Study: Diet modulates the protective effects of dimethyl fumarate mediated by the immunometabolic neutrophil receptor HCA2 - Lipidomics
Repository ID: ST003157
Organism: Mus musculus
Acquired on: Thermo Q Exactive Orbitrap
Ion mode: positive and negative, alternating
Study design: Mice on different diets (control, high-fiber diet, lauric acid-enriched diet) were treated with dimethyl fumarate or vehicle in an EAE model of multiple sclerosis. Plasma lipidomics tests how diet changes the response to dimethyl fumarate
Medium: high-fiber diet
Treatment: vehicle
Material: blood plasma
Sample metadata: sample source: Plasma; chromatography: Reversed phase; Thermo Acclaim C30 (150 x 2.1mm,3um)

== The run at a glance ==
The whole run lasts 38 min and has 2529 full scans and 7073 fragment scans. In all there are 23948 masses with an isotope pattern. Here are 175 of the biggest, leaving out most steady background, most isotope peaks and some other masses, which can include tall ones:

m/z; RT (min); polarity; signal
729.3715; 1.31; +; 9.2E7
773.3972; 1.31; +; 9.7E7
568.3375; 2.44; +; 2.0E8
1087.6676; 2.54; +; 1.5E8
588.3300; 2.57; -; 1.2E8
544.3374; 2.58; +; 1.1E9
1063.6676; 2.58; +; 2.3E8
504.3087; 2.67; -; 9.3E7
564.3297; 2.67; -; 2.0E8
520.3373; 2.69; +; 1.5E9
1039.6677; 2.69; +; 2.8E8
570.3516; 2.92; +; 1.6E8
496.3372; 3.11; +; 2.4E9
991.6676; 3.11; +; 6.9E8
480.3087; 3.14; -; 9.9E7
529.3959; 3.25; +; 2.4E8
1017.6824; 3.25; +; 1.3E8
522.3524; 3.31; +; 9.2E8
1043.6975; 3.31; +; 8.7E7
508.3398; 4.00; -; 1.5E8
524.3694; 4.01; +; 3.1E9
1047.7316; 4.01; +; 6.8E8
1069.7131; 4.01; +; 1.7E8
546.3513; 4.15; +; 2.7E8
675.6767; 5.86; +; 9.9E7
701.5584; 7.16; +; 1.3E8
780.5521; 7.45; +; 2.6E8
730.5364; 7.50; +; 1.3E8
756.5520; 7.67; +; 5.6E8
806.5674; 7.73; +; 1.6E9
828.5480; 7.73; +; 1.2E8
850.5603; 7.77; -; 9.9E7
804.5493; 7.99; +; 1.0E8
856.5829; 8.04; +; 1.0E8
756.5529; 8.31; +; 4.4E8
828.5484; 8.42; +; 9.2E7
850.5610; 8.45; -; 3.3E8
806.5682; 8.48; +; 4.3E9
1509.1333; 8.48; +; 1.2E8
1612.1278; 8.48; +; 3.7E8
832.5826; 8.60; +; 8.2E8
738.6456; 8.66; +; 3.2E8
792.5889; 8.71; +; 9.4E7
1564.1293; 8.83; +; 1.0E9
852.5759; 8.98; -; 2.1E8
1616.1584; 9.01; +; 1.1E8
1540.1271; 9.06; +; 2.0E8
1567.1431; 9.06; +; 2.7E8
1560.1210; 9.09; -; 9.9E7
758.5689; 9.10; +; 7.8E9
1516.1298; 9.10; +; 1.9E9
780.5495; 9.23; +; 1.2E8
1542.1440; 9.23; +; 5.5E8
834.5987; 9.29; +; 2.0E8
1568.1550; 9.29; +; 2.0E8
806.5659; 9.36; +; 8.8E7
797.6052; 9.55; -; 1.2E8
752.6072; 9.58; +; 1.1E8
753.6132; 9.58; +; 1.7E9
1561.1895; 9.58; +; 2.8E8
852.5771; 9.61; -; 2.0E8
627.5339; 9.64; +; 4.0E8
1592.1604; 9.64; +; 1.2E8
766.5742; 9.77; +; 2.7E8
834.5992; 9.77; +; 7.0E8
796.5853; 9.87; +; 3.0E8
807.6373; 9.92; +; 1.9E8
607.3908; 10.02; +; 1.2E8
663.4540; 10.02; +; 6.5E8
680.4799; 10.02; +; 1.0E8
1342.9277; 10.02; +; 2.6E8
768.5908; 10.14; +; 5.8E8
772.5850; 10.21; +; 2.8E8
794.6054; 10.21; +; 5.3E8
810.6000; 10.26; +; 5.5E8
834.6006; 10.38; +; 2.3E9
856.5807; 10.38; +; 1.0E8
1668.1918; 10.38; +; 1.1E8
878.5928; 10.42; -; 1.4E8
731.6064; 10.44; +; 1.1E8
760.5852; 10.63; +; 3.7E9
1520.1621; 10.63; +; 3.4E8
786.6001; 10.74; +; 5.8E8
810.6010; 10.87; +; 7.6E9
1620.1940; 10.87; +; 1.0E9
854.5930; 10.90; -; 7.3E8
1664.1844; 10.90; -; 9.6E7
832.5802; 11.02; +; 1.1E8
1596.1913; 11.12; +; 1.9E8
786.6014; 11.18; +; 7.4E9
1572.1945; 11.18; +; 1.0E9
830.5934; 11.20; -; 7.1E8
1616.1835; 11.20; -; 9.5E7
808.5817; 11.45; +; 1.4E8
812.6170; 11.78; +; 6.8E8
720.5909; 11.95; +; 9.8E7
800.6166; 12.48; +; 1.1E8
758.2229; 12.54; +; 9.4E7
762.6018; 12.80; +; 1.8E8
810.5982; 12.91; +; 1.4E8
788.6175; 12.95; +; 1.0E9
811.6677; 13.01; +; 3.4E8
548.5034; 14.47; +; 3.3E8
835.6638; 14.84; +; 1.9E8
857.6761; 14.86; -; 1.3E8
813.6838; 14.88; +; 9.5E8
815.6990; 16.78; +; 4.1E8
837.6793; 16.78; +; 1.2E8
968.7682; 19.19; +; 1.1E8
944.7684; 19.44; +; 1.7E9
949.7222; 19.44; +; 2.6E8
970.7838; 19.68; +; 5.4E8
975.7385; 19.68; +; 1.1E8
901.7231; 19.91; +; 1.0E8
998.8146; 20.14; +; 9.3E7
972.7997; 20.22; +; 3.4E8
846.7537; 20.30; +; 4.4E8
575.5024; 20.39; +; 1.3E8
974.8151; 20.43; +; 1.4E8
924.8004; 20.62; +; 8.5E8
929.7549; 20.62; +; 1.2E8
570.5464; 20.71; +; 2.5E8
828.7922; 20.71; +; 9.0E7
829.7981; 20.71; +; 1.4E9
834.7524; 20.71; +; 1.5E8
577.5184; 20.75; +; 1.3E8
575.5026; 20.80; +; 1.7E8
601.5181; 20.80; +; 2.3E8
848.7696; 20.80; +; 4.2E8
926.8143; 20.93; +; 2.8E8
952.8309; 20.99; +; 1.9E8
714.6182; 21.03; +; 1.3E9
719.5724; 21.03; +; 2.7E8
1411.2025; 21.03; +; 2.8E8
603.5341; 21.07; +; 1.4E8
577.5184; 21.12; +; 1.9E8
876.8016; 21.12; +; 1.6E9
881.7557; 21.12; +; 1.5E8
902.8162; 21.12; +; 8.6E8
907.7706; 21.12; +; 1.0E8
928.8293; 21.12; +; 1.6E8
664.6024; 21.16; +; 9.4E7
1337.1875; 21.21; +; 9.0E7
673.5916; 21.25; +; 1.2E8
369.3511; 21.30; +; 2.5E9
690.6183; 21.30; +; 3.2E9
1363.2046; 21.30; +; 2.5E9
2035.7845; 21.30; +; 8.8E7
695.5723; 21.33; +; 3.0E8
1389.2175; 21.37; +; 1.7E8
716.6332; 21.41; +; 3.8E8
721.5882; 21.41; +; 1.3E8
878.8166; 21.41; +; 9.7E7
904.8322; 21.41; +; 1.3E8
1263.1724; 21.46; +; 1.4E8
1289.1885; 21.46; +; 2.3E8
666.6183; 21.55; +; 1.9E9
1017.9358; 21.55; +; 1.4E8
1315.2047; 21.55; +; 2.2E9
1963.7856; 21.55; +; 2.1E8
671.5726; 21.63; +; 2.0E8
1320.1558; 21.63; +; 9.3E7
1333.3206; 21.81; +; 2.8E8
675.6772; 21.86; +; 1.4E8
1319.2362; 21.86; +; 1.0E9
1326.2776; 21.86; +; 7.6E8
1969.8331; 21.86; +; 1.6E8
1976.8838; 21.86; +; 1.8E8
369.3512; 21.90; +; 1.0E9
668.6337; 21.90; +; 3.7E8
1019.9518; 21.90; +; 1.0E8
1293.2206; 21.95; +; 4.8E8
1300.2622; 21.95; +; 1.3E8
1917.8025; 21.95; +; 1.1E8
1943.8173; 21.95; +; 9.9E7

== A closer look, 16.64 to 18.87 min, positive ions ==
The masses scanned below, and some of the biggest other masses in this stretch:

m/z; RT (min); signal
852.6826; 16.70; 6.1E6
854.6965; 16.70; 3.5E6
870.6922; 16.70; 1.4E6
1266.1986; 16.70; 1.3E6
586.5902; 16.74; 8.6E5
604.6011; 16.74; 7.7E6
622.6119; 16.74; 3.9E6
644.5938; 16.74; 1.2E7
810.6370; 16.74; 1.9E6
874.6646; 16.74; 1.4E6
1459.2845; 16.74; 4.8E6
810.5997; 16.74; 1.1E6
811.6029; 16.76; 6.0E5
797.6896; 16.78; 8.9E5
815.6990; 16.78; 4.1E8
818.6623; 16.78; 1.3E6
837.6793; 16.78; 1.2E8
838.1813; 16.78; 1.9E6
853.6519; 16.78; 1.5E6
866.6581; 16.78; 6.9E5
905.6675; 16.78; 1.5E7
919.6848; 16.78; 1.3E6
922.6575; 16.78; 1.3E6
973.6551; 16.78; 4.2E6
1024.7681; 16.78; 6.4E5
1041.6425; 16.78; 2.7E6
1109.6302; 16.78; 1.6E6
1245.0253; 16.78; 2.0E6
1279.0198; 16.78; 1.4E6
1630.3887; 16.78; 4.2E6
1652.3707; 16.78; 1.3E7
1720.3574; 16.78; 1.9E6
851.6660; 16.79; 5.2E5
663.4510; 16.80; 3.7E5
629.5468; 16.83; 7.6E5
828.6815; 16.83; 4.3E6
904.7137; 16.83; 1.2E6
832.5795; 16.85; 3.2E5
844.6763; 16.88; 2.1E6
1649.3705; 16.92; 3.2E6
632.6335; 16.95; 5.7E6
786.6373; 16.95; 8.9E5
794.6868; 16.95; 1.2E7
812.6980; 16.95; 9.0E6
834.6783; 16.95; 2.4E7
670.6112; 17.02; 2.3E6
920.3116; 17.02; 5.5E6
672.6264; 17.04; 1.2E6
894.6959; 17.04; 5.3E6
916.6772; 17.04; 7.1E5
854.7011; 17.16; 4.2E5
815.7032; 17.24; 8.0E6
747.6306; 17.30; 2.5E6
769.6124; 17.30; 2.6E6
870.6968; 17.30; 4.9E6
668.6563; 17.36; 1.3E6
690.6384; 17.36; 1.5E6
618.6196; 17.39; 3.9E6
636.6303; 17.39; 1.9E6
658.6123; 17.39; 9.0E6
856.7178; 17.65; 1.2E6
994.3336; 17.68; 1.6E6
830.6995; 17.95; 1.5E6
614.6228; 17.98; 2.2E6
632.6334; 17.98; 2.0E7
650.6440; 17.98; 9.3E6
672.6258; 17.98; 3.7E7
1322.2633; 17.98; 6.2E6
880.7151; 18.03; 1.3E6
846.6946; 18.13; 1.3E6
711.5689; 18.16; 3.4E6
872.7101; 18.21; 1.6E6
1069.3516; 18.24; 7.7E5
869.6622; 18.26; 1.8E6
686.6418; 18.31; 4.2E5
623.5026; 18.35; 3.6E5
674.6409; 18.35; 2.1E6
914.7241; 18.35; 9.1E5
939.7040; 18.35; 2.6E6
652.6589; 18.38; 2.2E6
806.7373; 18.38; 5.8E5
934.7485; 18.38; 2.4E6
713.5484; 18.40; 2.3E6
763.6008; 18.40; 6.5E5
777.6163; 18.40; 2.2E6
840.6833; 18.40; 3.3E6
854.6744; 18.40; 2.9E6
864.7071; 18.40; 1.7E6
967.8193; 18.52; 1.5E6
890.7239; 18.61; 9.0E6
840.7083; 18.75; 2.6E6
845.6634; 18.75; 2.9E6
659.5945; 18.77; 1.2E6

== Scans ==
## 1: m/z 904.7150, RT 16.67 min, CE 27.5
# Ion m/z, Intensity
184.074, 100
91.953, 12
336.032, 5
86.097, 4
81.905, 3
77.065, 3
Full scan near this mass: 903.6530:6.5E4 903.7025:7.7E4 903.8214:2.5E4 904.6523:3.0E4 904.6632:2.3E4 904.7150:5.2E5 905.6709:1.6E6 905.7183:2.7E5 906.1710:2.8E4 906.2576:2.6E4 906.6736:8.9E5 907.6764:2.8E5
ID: Likely formula C54H98NO7P ([M+H]+, ion C54H99NO7P+).
Peak assignments:
  m/z 184.074 C5H15NO4P+

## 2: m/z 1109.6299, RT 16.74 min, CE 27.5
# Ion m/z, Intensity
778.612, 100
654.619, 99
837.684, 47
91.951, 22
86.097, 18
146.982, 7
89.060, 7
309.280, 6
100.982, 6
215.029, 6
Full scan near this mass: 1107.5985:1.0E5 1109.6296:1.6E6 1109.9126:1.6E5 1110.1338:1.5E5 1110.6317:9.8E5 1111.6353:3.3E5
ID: Fragments with one fitting formula: 89.060 C4H9O2+, 86.097 C5H12N+. Often a marker: 86.097 (leucine or isoleucine immonium); isomers are possible. No formula scored well. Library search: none.

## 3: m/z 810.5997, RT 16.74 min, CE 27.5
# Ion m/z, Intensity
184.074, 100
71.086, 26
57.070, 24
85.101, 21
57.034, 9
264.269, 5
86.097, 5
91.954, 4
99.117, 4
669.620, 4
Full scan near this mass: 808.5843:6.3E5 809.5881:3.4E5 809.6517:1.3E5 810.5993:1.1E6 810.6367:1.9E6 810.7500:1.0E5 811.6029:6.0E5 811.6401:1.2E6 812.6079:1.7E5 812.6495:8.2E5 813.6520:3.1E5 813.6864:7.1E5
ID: Likely formula C46H84NO8P ([M+H]+, ion C46H85NO8P+). Likely class: Glycerophospholipids. This scan alone may not settle the call. The spectrum may be mixed.
Peak assignments:
  m/z 57.034 C3H5O+
  m/z 57.070 C4H9+
  m/z 71.086 C5H11+
  m/z 85.101 C6H13+
  m/z 86.097 C5H12N+
  m/z 184.074 C5H15NO4P+
  m/z 264.269 C18H34N+

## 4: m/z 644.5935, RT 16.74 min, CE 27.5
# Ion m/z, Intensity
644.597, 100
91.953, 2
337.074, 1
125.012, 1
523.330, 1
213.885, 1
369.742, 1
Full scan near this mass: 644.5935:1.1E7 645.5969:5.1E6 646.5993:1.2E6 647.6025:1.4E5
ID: Ion formula probably C40H79NNaO3+. Another ion of the same compound would help confirm this.

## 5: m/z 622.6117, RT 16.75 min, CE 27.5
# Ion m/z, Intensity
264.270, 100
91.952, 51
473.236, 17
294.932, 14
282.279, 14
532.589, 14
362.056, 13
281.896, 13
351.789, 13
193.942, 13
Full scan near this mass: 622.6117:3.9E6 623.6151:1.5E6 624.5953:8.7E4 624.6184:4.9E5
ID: Appears at about the same time as scan 4, and together they fit one molecule, C40H79NO3, as [M+Na]+ there and [M+H]+ here. [M+H]+ of Cer 18:1;O2/22:0, C40H79NO3 (rule-based lipid annotation). Double-bond positions are not determined.
Peak assignments:
  m/z 264.270 C18H34N+
  m/z 282.279 C18H36NO+

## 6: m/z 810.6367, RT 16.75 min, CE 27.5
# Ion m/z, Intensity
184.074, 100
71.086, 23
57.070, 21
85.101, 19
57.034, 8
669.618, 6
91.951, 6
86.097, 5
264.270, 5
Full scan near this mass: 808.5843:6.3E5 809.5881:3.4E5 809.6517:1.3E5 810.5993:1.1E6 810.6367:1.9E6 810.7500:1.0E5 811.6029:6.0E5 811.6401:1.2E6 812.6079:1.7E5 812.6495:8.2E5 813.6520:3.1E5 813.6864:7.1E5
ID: Ion formula probably C47H89NO7P+. Likely class: Glycerophospholipids.
Peak assignments:
  m/z 57.034 C3H5O+
  m/z 57.070 C4H9+
  m/z 71.086 C5H11+
  m/z 85.101 C6H13+
  m/z 86.097 C5H12N+
  m/z 184.074 C5H15NO4P+
  m/z 264.270 C18H34N+
  m/z 669.618 C45H81O3+ loss of C2H8NO4P

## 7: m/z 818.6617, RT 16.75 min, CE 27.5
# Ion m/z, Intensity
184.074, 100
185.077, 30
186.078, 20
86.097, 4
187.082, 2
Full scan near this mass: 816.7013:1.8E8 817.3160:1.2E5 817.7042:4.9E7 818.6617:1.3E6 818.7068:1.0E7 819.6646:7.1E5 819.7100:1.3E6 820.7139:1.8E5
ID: Likely formula C46H92NO8P ([M+H]+, ion C46H93NO8P+). This scan alone may not settle the call. The spectrum may be mixed.
Peak assignments:
  m/z 86.097 C5H12N+
  m/z 184.074 C5H15NO4P+

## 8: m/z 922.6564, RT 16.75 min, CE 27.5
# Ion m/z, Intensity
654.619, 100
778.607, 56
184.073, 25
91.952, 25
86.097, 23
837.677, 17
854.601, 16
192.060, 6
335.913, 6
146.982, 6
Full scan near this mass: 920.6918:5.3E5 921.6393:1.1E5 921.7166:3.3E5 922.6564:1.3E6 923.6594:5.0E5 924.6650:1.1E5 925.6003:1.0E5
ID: Neutral losses: C5H8 to 854.601. Fragments with one fitting formula: 86.097 C5H12N+. No formula scored well. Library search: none.

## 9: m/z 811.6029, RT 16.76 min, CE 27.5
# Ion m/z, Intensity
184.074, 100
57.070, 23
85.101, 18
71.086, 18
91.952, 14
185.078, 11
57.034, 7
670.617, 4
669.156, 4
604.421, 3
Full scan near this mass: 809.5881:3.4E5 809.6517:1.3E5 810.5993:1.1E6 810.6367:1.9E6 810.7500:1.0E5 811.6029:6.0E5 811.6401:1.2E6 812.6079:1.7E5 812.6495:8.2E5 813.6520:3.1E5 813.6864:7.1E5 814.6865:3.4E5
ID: Lipid PC 38:4 (C46H84NO8P, [M+H]+); chains and positions are not fixed. What was isolated is the M+1 isotope of that ion. The spectrum may be mixed.

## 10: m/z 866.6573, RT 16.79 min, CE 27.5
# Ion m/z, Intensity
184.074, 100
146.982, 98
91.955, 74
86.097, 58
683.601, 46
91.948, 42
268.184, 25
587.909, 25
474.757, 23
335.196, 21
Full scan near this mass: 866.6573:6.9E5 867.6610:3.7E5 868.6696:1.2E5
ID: Composition C48H94NNaO8P+; not identified further. This scan alone may not settle the call.
Peak assignments:
  m/z 86.097 C5H12N+
  m/z 146.982 C2H5NaO4P+

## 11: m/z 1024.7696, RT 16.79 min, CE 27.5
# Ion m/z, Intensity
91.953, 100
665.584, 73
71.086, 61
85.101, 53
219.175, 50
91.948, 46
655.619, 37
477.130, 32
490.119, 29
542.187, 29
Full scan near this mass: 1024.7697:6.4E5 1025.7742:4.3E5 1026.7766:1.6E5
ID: Fragments with one fitting formula: 85.101 C6H13+, 71.086 C5H11+. No formula scored well. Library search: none.

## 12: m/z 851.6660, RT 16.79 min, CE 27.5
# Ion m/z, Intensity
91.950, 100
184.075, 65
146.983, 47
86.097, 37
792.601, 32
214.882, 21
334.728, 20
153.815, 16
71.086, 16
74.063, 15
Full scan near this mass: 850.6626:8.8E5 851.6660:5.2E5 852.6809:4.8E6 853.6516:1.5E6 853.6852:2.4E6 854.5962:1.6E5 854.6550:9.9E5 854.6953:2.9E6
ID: Ion formula probably C48H94NNaO7P+. Likely class: Glycerophospholipids. What was isolated is the M+1 isotope of that ion.

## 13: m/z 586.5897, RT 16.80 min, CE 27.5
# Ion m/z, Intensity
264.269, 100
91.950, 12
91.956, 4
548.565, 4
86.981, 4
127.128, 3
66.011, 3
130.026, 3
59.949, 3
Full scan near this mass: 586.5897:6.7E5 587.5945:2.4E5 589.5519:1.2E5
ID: Likely formula C40H79NO3 ([M+H-2H2O]+, ion C40H76NO+). This scan alone may not settle the call.
Peak assignments:
  m/z 264.269 C18H34N+

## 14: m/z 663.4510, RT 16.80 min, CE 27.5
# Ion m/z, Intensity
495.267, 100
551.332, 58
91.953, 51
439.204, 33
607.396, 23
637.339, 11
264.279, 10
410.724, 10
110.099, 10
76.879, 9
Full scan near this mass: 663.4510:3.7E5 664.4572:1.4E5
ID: [M+H]+ of C42H63O4P; probably Tris(2,4-di-tert-butylphenyl)phosphate, CC(C)(C)c1ccc(OP(=O)(Oc2ccc(C(C)(C)C)cc2C(C)(C)C)Oc2ccc(C(C)(C)C)cc2C(C)(C)C)c(C(C)(C)C)c1 or a near isomer. Likely class: Organic phosphoric acids and derivatives.
Possible structures for C42H63O4P [M+H]+ (probability):
  Tris(2,4-di-tert-butylphenyl)phosphate, CC(C)(C)c1ccc(OP(=O)(Oc2ccc(C(C)(C)C)cc2C(C)(C)C)Oc2ccc(C(C)(C)C)cc2C(C)(C)C)c(C(C)(C)C)c1: 0.47
  tris(3,5-ditert-butylphenyl) phosphate, CC(C)(C)c1cc(OP(=O)(Oc2cc(C(C)(C)C)cc(C(C)(C)C)c2)Oc2cc(C(C)(C)C)cc(C(C)(C)C)c2)cc(C(C)(C)C)c1: 0.04
  not listed: 0.49
Peak assignments:
  m/z 439.204 C26H32O4P+
  m/z 495.267 C30H40O4P+ loss of C12H24
  m/z 551.332 C34H48O4P+ loss of C8H16
  m/z 607.396 C38H56O4P+ loss of C4H8

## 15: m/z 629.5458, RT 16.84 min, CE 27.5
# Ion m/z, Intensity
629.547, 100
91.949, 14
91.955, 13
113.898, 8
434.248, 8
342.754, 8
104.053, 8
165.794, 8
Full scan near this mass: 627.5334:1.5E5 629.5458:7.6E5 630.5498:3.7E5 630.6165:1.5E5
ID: Likely inorganic or metal-containing ion.

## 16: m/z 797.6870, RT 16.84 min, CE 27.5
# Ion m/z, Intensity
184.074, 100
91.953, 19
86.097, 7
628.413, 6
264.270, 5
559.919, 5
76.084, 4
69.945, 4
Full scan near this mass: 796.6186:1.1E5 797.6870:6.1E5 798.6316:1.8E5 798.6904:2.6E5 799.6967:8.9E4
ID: Ion formula probably C47H94N2O5P+. Another ion of the same compound would help confirm this.
Peak assignments:
  m/z 86.097 C5H12N+
  m/z 184.074 C5H15NO4P+
  m/z 264.270 C18H34N+

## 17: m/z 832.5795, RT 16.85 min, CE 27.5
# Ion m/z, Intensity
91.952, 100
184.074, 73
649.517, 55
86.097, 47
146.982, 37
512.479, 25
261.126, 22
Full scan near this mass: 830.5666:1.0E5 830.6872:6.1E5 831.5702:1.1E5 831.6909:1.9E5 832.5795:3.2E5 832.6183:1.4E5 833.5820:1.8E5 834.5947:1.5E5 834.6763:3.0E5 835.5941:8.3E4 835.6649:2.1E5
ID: Ion formula probably C48H83NO8P+. This scan alone may not settle the call.
Peak assignments:
  m/z 86.097 C5H12N+
  m/z 184.074 C5H15NO4P+

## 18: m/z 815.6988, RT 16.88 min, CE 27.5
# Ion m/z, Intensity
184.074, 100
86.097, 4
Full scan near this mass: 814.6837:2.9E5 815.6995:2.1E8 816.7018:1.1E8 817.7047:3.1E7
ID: Lipid SM 42:1;O2 (C47H95N2O6P, [M+H]+); chains and positions are not fixed.
Peak assignments:
  m/z 184.074 C5H15NO4P+

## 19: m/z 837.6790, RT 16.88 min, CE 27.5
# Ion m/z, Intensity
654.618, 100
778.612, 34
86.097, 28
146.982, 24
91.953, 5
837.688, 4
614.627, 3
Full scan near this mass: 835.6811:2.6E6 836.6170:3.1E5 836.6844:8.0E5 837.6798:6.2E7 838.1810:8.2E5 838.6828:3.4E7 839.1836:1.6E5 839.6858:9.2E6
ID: Appears at about the same time as scan 18, and the two masses fit one molecule, C47H95N2O6P, as [M+H]+ there and [M+Na]+ here. Likely the lipid SM 42:1;O2 (C47H95N2O6P, [M+Na]+).
Peak assignments:
  m/z 86.097 C5H12N+
  m/z 146.982 C2H5NaO4P+
  m/z 778.612 C44H86NNaO6P+ loss of C3H9N
  m/z 837.688 C47H95N2NaO6P+ (precursor)

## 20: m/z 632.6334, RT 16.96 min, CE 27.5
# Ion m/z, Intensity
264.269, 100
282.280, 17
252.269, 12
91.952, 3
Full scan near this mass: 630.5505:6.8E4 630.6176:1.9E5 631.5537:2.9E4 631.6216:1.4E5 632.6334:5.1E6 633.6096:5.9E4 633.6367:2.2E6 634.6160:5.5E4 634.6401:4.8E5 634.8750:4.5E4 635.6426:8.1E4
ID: Composition C42H82NO2+; not identified further.
Peak assignments:
  m/z 252.269 C17H34N+
  m/z 264.269 C18H34N+
  m/z 282.280 C18H36NO+

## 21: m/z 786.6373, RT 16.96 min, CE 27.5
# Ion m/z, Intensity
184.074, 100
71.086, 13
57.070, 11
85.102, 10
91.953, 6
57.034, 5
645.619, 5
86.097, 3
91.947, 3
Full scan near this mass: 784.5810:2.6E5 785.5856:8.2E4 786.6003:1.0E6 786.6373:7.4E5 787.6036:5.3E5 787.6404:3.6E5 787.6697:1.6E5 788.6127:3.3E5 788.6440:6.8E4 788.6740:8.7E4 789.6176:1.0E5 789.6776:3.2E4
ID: Composition C45H89NO7P+; not identified further.
Peak assignments:
  m/z 57.034 C3H5O+
  m/z 57.070 C4H9+
  m/z 71.086 C5H11+
  m/z 85.102 C6H13+
  m/z 184.074 C5H15NO4P+
  m/z 645.619 C43H81O3+ loss of C2H8NO4P

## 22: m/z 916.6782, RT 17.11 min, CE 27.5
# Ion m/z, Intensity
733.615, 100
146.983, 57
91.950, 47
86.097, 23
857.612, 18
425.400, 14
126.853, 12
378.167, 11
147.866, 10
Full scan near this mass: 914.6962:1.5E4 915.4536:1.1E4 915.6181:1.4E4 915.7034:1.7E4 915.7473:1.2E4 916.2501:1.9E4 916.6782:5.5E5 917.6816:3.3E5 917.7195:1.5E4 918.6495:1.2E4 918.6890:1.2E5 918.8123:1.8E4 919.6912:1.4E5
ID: Lipid PC 44:4 (C52H96NO8P, [M+Na]+); chains and positions are not fixed. Another ion of the same compound would help confirm this.
Peak assignments:
  m/z 86.097 C5H12N+
  m/z 146.983 C2H5NaO4P+
  m/z 425.400 C27H53O3+
  m/z 857.612 C49H87NaO8P+ loss of C3H9N

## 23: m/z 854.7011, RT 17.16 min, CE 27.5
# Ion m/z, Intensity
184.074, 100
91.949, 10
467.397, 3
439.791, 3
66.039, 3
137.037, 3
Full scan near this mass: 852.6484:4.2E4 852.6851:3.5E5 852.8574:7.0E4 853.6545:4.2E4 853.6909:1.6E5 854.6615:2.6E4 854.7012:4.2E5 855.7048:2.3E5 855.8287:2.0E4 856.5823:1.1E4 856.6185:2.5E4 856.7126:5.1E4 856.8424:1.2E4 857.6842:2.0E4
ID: Lipid: PC O-42:3 (C50H96NO7P, [M+H]+).
Peak assignments:
  m/z 184.074 C5H15NO4P+

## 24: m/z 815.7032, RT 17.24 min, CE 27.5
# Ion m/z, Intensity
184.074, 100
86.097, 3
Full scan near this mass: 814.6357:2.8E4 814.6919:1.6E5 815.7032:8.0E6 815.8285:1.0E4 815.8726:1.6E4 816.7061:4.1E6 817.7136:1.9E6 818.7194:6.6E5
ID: Likely formula C47H95N2O6P ([M+H]+, ion C47H96N2O6P+).
Peak assignments:
  m/z 184.074 C5H15NO4P+

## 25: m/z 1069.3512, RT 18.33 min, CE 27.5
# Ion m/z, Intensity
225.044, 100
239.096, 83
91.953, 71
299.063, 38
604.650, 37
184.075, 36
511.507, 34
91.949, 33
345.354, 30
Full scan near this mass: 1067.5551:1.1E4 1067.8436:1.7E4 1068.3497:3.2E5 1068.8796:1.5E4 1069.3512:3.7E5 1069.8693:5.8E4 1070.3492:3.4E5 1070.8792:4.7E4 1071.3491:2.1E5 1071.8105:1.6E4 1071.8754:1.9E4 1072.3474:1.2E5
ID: Likely siloxane background ion. This scan alone may not settle the call.

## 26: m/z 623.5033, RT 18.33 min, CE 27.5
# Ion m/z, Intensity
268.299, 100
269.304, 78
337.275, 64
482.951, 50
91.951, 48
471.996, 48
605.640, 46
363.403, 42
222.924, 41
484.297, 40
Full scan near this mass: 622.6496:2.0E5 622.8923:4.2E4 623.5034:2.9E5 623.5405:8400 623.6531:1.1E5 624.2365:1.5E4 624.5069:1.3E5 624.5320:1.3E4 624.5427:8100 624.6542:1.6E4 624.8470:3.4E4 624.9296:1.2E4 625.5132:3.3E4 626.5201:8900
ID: Ion formula probably C39H68NaO4+. Another ion of the same compound would help confirm this. Some main peaks are unassigned, so the spectrum may be mixed.

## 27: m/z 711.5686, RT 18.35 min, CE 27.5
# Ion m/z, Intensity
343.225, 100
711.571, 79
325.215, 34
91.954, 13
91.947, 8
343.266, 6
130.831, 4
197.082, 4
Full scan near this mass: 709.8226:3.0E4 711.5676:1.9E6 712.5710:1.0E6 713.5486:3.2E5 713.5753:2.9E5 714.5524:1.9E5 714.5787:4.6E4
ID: Tentative formulas, best first: C42H80O6P+ 0.55. The first would be C42H79O6P as [M+H]+. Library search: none.

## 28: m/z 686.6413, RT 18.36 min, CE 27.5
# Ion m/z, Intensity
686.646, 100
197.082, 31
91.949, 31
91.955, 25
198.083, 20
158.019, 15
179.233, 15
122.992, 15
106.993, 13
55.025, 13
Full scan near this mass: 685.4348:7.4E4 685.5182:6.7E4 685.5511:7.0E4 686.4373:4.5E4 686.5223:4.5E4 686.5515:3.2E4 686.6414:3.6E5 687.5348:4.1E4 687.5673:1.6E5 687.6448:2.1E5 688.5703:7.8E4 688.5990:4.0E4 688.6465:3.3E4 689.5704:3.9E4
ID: Ion formula probably C43H85NNaO3+. Another ion of the same compound would help confirm this.

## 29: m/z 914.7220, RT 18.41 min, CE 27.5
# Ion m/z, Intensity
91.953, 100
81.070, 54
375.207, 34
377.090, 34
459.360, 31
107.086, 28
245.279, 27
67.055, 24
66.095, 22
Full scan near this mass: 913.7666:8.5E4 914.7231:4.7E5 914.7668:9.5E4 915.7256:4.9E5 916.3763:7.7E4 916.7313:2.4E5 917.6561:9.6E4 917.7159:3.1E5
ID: Ion formula probably C59H96NO6+.

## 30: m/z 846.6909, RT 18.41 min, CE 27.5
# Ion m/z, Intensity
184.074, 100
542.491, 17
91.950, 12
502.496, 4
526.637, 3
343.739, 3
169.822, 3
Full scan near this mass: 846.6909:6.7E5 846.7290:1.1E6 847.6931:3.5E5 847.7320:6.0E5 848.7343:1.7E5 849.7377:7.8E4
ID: Likely formula C48H96NO8P ([M+H]+, ion C48H97NO8P+). Likely class: Glycerophospholipids. The spectrum may be mixed.
Peak assignments:
  m/z 184.074 C5H15NO4P+

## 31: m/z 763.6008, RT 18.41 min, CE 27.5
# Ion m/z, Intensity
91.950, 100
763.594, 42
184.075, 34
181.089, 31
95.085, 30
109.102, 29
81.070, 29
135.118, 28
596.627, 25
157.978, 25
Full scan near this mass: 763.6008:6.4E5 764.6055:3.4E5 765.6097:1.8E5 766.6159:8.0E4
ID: Fragments with one fitting formula: 135.118 C10H15+, 109.102 C8H13+, 81.070 C6H9+. No formula scored well. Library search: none.

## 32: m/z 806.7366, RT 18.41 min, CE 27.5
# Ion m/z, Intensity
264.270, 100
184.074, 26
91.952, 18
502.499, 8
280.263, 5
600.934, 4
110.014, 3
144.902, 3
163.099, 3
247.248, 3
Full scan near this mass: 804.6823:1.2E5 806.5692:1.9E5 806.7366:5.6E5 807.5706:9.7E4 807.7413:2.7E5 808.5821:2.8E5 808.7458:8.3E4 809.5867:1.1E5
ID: Ion formula probably C54H96NO3+.
Peak assignments:
  m/z 264.270 C18H34N+
  m/z 280.263 C18H34NO+
  m/z 502.499 C34H64NO+

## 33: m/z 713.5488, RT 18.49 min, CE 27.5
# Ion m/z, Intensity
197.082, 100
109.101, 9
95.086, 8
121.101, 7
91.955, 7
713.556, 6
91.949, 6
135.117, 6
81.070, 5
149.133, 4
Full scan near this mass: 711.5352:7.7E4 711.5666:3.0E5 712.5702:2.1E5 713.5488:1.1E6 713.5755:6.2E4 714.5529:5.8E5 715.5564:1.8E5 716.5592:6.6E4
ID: Tentative formulas, best first: C41H78O7P+ 0.58; C48H73O4+ 0.11. The first would be C41H77O7P as [M+H]+. If C41H78O7P+: peaks explained: 197.082 C10H13O4+, 149.133 C11H17+, 135.117 C10H15+, 121.101 C9H13+, 109.101 C8H13+, 95.086 C7H11+, 81.070 C6H9+. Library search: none.

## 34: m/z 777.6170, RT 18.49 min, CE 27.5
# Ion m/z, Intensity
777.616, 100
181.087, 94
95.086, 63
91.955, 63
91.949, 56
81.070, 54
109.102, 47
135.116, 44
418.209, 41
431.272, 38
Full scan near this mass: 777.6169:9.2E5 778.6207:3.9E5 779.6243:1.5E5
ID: Ion formula probably C42H86N2O8P+. Another ion of the same compound would help confirm this.
Peak assignments:
  m/z 81.070 C6H9+
  m/z 95.086 C7H11+
  m/z 109.102 C8H13+
  m/z 135.116 C10H15+
  m/z 181.087 C10H13O3+
  m/z 777.616 C42H86N2O8P+ (precursor)

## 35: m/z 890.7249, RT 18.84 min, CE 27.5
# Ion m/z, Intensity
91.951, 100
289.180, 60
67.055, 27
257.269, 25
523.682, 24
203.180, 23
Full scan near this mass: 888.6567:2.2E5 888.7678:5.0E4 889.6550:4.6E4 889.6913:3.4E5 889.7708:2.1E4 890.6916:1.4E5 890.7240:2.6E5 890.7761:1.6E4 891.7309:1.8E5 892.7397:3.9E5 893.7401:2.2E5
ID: Ion formula probably C57H96NO6+.

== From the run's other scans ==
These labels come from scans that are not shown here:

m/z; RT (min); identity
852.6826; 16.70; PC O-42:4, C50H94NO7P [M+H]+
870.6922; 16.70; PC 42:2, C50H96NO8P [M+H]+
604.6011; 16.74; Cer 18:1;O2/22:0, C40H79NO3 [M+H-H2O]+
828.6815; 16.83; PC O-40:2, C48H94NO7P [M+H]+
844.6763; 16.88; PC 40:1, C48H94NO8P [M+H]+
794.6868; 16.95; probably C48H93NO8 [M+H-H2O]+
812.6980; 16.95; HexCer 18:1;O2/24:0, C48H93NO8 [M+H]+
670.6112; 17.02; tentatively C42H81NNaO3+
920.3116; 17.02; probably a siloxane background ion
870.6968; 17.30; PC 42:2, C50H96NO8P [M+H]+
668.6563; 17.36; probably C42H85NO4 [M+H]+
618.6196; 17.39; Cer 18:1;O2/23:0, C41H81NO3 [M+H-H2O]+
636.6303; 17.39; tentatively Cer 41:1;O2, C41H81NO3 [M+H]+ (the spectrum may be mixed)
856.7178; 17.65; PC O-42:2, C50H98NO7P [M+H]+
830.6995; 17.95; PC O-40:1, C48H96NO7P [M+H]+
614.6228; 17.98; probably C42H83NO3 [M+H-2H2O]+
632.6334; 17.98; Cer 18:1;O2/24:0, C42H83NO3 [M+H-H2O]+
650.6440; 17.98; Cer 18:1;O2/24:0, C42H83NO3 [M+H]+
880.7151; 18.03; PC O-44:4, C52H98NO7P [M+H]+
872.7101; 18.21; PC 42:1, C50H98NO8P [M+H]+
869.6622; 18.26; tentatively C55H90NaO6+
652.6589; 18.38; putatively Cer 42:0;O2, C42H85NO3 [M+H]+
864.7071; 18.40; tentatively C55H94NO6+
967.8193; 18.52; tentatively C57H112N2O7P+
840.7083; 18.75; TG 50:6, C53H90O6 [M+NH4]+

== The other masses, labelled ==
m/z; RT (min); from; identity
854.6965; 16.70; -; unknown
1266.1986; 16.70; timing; probably [2M+Na]+ of the molecule that gives 622.6119 (Cer 18:1;O2/22:0)
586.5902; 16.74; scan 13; probably C40H79NO3 [M+H-2H2O]+
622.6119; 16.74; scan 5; Cer 18:1;O2/22:0, C40H79NO3 [M+H]+
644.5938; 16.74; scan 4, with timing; probably [M+Na]+ of the molecule that gives 622.6119 (Cer 18:1;O2/22:0)
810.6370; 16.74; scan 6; tentatively C47H89NO7P+
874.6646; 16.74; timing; probably [M+Na]+ of the molecule that gives 852.6826 (PC O-42:4)
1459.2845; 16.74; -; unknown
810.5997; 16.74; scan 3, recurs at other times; probably C46H84NO8P [M+H]+ (the spectrum may be mixed) (perhaps background, or a peak's tail)
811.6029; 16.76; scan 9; perhaps an isotope peak of C46H85NO8P+
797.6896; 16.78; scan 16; tentatively C47H94N2O5P+
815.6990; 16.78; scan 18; SM 42:1;O2, C47H95N2O6P [M+H]+
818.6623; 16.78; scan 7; probably C46H92NO8P [M+H]+ (the spectrum may be mixed)
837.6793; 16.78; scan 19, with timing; probably [M+Na]+ of the molecule that gives 815.6990 (SM 42:1;O2)
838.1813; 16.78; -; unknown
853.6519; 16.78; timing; probably [M+K]+ of the molecule that gives 815.6990 (SM 42:1;O2)
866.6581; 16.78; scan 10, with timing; probably [M+Na]+ of the molecule that gives 844.6763 (PC 40:1)
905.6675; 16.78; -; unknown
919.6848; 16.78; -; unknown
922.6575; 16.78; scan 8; unknown
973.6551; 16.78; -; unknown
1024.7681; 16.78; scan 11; unknown
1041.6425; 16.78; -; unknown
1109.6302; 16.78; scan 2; unknown
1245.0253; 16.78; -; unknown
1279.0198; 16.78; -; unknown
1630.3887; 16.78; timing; probably [2M+H]+ of the molecule that gives 815.6990 (SM 42:1;O2)
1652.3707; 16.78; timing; probably [2M+Na]+ of the molecule that gives 815.6990 (SM 42:1;O2)
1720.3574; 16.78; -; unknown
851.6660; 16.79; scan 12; perhaps an isotope peak of C48H94NNaO7P+
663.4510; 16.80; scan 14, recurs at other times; likely Tris(2,4-di-tert-butylphenyl)phosphate or an isomer, C42H63O4P [M+H]+, usually a lab contaminant (perhaps background, or a peak's tail)
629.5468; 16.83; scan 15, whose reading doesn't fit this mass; unknown
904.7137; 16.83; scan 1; probably C54H98NO7P [M+H]+
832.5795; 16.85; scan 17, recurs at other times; tentatively C48H83NO8P+ (perhaps background, or a peak's tail)
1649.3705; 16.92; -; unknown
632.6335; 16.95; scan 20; C42H82NO2+
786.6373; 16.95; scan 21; C45H89NO7P+
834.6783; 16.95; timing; probably [M+Na]+ of the molecule that gives 812.6980 (HexCer 18:1;O2/24:0)
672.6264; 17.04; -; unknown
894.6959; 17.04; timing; probably [M+H]+ of the molecule that gives 916.6772 (likely PC 44:4)
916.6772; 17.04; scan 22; likely PC 44:4, C52H96NO8P [M+Na]+
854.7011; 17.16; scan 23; PC O-42:3, C50H96NO7P [M+H]+
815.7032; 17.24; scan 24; probably C47H95N2O6P [M+H]+
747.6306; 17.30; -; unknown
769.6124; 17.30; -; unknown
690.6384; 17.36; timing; probably [M+Na]+ of the molecule that gives 668.6563 (C42H85NO4)
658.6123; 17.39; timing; probably [M+Na]+ of the molecule that gives 636.6303 (tentatively Cer 41:1;O2)
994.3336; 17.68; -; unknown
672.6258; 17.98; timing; probably [M+Na]+ of the molecule that gives 650.6440 (Cer 18:1;O2/24:0)
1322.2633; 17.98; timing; probably [2M+Na]+ of the molecule that gives 650.6440 (Cer 18:1;O2/24:0)
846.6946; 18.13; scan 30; probably C48H96NO8P [M+H]+ (the spectrum may be mixed)
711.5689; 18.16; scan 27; unknown
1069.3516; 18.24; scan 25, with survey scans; probably an isotope peak of 1068.3511
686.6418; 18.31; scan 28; tentatively C43H85NNaO3+
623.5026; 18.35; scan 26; tentatively C39H68NaO4+ (the spectrum may be mixed)
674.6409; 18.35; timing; probably [M+Na]+ of the molecule that gives 652.6589 (putatively Cer 42:0;O2)
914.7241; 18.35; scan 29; tentatively C59H96NO6+
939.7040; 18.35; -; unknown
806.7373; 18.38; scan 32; tentatively C54H96NO3+
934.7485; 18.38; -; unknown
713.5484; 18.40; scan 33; unknown
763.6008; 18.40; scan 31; unknown
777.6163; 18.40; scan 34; tentatively C42H86N2O8P+
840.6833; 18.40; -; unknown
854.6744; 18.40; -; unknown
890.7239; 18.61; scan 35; tentatively C57H96NO6+
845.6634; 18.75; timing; probably [M+Na]+ of the molecule that gives 840.7083 (TG 50:6)
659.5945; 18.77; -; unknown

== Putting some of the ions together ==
- At 16.70 min, 2 masses probably come from one molecule, PC O-42:4 (C50H94NO7P): 852.6826 [M+H]+ and 874.6646 [M+Na]+.
- At 16.74 min, 3 masses probably come from one molecule, Cer 18:1;O2/22:0 (C40H79NO3): 622.6119 [M+H]+, 644.5938 [M+Na]+ and 1266.1986 [2M+Na]+.
- At 16.78 min, 5 masses probably come from one molecule, SM 42:1;O2 (C47H95N2O6P): 815.6990 [M+H]+, 837.6793 [M+Na]+, 853.6519 [M+K]+, 1630.3887 [2M+H]+ and 1652.3707 [2M+Na]+.
- At 16.88 min, 2 masses probably come from one molecule, PC 40:1 (C48H94NO8P): 844.6763 [M+H]+ and 866.6581 [M+Na]+.
- At 16.95 min, 2 masses probably come from one molecule, HexCer 18:1;O2/24:0 (C48H93NO8): 812.6980 [M+H]+ and 834.6783 [M+Na]+.
- At 17.04 min, 2 masses probably come from one molecule, likely PC 44:4 (C52H96NO8P): 916.6772 [M+Na]+ and 894.6959 [M+H]+.
- At 17.36 min, 2 masses probably come from one molecule, C42H85NO4: 668.6563 [M+H]+ and 690.6384 [M+Na]+.
- At 17.39 min, 2 masses probably come from one molecule, tentatively Cer 41:1;O2 (C41H81NO3): 636.6303 [M+H]+ and 658.6123 [M+Na]+.
- At 17.98 min, 3 masses probably come from one molecule, Cer 18:1;O2/24:0 (C42H83NO3): 650.6440 [M+H]+, 672.6258 [M+Na]+ and 1322.2633 [2M+Na]+.
- At 18.38 min, 2 masses probably come from one molecule, putatively Cer 42:0;O2 (C42H85NO3): 652.6589 [M+H]+ and 674.6409 [M+Na]+.
- At 18.75 min, 2 masses probably come from one molecule, TG 50:6 (C53H90O6): 840.7083 [M+NH4]+ and 845.6634 [M+Na]+.